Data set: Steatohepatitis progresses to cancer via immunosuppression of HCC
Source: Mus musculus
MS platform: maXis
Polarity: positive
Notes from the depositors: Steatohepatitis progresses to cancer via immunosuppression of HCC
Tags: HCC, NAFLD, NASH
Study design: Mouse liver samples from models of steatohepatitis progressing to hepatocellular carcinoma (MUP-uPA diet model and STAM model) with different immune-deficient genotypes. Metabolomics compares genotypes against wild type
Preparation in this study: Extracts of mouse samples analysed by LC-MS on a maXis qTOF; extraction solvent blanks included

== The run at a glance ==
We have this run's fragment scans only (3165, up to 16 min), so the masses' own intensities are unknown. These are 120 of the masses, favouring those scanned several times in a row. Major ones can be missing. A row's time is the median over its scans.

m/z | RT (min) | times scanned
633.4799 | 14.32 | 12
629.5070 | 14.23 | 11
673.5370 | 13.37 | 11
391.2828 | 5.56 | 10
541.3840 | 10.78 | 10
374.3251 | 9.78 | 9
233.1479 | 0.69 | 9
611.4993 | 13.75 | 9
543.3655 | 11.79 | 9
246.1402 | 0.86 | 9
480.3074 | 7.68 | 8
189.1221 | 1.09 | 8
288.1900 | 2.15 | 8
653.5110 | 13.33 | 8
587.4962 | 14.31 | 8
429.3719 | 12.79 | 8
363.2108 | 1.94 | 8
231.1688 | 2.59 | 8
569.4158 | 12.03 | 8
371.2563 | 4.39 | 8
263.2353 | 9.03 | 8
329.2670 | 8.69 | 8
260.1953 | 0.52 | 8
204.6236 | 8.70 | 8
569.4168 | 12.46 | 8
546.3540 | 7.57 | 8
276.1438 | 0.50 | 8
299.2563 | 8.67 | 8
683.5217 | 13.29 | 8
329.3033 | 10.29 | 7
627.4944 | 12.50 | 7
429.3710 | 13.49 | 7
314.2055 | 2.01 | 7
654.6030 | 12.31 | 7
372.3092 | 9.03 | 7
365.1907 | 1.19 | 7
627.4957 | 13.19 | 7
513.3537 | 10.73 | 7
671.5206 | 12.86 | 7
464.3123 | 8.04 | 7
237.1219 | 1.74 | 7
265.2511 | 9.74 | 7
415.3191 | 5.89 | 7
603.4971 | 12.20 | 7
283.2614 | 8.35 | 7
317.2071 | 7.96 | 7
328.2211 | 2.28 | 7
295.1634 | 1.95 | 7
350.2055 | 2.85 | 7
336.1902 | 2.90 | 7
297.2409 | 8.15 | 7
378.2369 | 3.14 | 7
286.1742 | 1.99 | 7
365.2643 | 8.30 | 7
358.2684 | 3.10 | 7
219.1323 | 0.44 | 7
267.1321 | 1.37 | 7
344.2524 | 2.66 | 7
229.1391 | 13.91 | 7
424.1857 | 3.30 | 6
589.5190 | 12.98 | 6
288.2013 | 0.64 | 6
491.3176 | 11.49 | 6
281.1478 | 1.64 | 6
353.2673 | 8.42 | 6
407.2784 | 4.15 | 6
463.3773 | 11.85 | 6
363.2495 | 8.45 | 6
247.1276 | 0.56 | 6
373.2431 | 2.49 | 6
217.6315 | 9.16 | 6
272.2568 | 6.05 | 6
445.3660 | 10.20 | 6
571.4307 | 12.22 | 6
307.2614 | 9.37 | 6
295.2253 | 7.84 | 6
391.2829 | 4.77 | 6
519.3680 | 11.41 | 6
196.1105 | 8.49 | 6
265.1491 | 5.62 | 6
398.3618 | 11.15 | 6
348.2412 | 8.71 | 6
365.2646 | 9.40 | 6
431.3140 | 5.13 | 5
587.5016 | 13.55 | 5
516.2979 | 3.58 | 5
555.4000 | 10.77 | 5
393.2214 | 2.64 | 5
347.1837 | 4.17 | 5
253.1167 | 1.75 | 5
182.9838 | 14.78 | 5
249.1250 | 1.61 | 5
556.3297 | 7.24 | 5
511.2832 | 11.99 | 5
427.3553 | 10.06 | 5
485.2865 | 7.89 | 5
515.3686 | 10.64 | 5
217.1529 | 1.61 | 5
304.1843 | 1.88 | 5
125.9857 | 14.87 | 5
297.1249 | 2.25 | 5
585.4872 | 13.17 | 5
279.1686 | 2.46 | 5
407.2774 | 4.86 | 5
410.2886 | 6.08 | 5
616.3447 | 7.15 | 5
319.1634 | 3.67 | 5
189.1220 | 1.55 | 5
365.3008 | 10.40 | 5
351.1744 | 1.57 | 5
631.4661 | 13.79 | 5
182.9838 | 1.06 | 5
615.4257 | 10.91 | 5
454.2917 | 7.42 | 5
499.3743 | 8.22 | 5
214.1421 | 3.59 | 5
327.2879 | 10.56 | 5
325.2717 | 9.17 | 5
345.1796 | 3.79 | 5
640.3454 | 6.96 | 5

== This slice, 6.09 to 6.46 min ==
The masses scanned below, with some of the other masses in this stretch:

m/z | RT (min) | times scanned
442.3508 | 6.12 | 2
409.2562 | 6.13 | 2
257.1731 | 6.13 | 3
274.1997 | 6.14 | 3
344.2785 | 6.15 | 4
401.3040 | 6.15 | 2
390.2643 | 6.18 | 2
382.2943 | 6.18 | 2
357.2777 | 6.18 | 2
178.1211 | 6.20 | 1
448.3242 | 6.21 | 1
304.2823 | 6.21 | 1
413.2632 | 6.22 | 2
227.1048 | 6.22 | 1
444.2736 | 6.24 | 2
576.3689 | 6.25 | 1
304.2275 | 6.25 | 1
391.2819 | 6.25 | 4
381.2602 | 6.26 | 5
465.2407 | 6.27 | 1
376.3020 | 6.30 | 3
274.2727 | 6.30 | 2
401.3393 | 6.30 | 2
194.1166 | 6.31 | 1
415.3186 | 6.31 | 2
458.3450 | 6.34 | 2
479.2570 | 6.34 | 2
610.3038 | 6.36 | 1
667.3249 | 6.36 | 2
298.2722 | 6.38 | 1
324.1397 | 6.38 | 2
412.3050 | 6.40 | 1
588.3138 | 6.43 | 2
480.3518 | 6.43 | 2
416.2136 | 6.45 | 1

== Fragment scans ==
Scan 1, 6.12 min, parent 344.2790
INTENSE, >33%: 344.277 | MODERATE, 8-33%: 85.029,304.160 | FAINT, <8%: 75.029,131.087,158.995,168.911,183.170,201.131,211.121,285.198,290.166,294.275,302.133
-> Ion formula C19H38NO4+; adduct and structure open. A better scan would help confirm this.

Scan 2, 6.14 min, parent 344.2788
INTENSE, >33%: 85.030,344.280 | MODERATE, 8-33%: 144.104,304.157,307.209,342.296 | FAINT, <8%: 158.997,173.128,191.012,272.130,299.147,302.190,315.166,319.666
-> Tentative composition C19H38NO4+.

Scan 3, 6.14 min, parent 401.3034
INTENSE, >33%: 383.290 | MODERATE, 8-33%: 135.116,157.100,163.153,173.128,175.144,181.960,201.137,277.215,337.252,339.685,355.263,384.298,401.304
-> Ion formula C26H41O3+; adduct and structure open. (p = 0.99).
Peak formulas, by exact mass: 401.304 = C26H41O3+ precursor; 384.298 = C26H40O2+•; 383.290 = C26H39O2+; 355.263 = C24H35O2+; 337.252 = C24H33O+; 277.215 = C18H29O2+; 157.100 = C12H13+; 135.116 = C10H15+

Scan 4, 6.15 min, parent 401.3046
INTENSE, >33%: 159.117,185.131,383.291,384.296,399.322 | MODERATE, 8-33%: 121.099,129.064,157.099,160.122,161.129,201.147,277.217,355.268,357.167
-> Tentative composition C26H41O3+. Much of the strong signal is not assigned to this ion.

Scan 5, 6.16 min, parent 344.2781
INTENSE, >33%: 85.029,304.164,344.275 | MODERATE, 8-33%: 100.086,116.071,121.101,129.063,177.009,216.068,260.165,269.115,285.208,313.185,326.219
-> Small ions: 121.101 C9H13+, 116.071 C5H10NO2+, 100.086 C4H10N3+.

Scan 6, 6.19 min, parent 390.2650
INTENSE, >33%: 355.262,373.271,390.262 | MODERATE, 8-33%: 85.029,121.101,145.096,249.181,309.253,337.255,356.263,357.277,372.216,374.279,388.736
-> Tentative composition C23H36NO4+. A better scan would help confirm this. Much of the strong signal is not assigned to this ion.

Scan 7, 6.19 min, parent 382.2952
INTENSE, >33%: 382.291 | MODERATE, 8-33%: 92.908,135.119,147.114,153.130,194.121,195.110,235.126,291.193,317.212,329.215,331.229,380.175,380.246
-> Tentative composition C22H40NO4+. A better scan would help confirm this.

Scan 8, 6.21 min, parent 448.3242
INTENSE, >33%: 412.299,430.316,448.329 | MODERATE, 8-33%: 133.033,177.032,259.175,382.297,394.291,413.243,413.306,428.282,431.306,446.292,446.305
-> Tentative composition C23H46NO7+.

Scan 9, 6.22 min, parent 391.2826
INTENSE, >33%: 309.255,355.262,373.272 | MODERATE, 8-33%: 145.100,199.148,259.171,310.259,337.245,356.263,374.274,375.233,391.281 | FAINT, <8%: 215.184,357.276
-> [M+H]+ of C24H38O4. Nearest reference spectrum 12-Ketolithocholic acid, CC(CCC(=O)O)C1CCC2C3CCC4CC(O)CCC4(C)C3CC(=O)C12C; the fit is partial, so an isomer is as likely. The spectrum does not separate it from 3a,7k-chenodeoxy-cholic-acid (CC(CCC(=O)O)C1CCC2C3C(=O)CC4CC(O)CCC4(C)C3CCC12C).
Peak formulas, by exact mass: 391.281 = C24H39O4+ precursor; 373.272 = C24H37O3+; 355.262 = C24H35O2+; 309.255 = C23H33+; 199.148 = C15H19+; 145.100 = C11H13+

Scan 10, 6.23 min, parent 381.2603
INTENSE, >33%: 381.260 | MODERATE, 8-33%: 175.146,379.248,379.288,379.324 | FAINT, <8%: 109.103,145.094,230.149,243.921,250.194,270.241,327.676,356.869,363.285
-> Tentative composition C22H37O5+. A better scan would help confirm this.

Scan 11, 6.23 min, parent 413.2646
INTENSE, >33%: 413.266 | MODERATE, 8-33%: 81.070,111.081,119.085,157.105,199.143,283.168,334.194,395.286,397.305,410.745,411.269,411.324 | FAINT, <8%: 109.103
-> Appears at about the same time as scan 9, and together they fit one molecule, C24H38O4, as [M+H]+ there and [M+Na]+ here. The ion is then C24H38NaO4+.

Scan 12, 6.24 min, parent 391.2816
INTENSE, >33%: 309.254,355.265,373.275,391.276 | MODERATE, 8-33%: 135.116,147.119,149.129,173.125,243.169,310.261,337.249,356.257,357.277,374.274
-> Mass differences fit 3 H2O to 337.249.

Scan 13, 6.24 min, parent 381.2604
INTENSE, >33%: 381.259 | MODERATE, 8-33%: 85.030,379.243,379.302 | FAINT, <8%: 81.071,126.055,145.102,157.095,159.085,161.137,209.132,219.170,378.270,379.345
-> Tentative composition C22H37O5+. A better scan would help confirm this.

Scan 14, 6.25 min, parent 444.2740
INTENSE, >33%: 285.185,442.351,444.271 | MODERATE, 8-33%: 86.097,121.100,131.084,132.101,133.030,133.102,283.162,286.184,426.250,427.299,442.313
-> Tentative composition C26H38NO5+. (p = 0.59).
Peak formulas, by exact mass: 444.271 = C26H38NO5+ precursor; 285.185 = C19H25O2+; 132.101 = C6H14NO2+; 131.084 = C10H11+; 121.100 = C9H13+; 86.097 = C5H12N+

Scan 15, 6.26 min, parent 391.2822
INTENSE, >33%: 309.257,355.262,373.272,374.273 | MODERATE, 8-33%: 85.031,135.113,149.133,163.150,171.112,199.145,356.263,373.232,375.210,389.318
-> Ion formula C24H39O4+; adduct and structure open. Much of the strong signal is not assigned to this ion.

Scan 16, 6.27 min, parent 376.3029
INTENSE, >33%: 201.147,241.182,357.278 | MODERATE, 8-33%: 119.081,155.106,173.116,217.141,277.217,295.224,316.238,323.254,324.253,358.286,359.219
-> Tentative composition C20H42NO5+. A better scan would help confirm this. Much of the strong signal is not assigned to this ion.

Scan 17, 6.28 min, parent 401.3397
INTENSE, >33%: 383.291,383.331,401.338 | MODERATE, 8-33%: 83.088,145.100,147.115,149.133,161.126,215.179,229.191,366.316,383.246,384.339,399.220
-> Ion formula C27H45O2+; adduct and structure open.

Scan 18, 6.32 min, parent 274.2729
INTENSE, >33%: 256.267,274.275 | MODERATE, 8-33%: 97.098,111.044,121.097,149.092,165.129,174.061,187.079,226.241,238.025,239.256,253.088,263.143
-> No annotation.

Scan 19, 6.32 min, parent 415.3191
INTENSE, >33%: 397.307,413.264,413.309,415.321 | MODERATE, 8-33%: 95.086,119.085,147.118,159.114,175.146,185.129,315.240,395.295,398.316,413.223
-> Ion formula C27H43O3+; adduct and structure open.

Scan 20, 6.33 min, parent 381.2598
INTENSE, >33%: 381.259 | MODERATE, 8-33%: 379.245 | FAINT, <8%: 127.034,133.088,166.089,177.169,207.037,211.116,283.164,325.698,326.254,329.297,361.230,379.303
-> Tentative composition C22H37O5+. A better scan would help confirm this.

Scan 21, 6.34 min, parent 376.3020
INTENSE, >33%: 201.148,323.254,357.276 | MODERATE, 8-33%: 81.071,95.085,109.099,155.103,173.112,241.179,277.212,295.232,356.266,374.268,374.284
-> Tentative composition C20H42NO5+. A better scan would help confirm this. Much of the strong signal is not assigned to this ion.

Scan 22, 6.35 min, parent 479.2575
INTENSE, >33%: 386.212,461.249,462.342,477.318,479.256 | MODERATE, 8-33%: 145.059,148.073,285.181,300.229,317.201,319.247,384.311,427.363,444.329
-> Tentative composition C25H39N2O5S+. A better scan would help confirm this.

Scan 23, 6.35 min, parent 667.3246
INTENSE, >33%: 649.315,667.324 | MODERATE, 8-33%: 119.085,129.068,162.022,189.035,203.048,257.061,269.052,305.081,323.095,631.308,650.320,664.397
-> Best formula C36H44F2N4O6 as [M+H]+; not identified further.
Peak formulas, by exact mass: 667.324 = C36H45F2N4O6+ precursor; 649.315 = C36H43F2N4O5+; 631.308 = C36H41F2N4O4+; 129.068 = C10H9+

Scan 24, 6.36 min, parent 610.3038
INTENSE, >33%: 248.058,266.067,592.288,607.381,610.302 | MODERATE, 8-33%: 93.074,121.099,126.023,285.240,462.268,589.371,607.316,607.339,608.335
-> Unassigned.

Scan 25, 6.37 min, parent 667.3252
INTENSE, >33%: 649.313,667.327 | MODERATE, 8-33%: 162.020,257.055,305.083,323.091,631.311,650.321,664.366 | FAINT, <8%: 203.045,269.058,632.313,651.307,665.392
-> Best formula C36H44F2N4O6 as [M+H]+; not identified further.
Peak formulas, by exact mass: 667.327 = C36H45F2N4O6+ precursor; 651.307 = C36H43F2N3O6+•; 650.321 = C36H44F2N4O5+•; 649.313 = C36H43F2N4O5+; 631.311 = C36H41F2N4O4+; 162.020 = C2H6F2NO5+

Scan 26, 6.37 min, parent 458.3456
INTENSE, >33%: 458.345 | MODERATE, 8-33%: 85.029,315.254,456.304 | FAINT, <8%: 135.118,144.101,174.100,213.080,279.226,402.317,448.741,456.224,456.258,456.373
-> CAR 18:1;O2, C25H47NO6, [M+H]+; acylcarnitine by its class-specific fragments.
Peak formulas, by exact mass: 458.345 = C25H48NO6+ precursor; 402.317 = C22H44NO5+; 315.254 = C18H35O4+; 144.101 = C7H14NO2+; 85.029 = C4H5O2+

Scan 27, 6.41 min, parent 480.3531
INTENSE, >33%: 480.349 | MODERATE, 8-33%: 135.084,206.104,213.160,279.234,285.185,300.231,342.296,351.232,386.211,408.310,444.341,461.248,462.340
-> Tentative composition C24H50NO8+. A better scan would help confirm this.

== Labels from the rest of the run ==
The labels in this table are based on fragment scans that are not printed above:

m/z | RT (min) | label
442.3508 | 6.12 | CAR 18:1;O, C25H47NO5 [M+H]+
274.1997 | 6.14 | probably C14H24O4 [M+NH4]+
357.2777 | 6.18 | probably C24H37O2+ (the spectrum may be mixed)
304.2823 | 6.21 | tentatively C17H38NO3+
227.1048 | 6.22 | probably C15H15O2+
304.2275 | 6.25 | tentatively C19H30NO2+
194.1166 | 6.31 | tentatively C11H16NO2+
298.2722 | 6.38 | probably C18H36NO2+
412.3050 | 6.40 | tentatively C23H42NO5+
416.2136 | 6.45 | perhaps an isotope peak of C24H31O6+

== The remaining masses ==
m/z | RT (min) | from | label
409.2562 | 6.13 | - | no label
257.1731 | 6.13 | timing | probably [M+H]+ of the molecule that gives 274.1997 (C14H24O4)
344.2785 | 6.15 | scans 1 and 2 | probably C19H38NO4+
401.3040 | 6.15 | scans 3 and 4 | C26H41O3+
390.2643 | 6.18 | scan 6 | tentatively C23H36NO4+ (the spectrum may be mixed)
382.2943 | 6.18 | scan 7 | tentatively C22H40NO4+
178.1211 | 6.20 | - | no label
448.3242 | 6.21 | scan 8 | tentatively C23H46NO7+
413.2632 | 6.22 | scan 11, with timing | probably [M+Na]+ of the molecule that gives 391.2819 (tentatively 12-Ketolithocholic acid or an isomer)
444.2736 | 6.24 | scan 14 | tentatively C26H38NO5+
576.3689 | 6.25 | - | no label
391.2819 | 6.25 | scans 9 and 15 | tentatively 12-Ketolithocholic acid or an isomer, C24H38O4 [M+H]+
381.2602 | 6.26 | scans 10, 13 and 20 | tentatively C22H37O5+
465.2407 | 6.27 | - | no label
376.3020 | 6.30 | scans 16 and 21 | tentatively C20H42NO5+ (the spectrum may be mixed)
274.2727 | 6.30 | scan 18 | no label
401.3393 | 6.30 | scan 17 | probably C27H45O2+
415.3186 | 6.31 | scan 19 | probably C27H43O3+
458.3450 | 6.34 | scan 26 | CAR 18:1;O2, C25H47NO6 [M+H]+
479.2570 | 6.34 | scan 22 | tentatively C25H39N2O5S+
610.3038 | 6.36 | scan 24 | no label
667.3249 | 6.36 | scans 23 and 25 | probably C36H44F2N4O6 [M+H]+
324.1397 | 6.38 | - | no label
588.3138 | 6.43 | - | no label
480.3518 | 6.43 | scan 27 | tentatively C24H50NO8+

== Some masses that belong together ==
- At 6.14 min, 2 masses probably come from one molecule, C14H24O4: 274.1997 [M+NH4]+ and 257.1731 [M+H]+.
- At 6.25 min, 2 masses probably come from one molecule, tentatively 12-Ketolithocholic acid or an isomer (C24H38O4): 391.2819 [M+H]+ and 413.2632 [M+Na]+.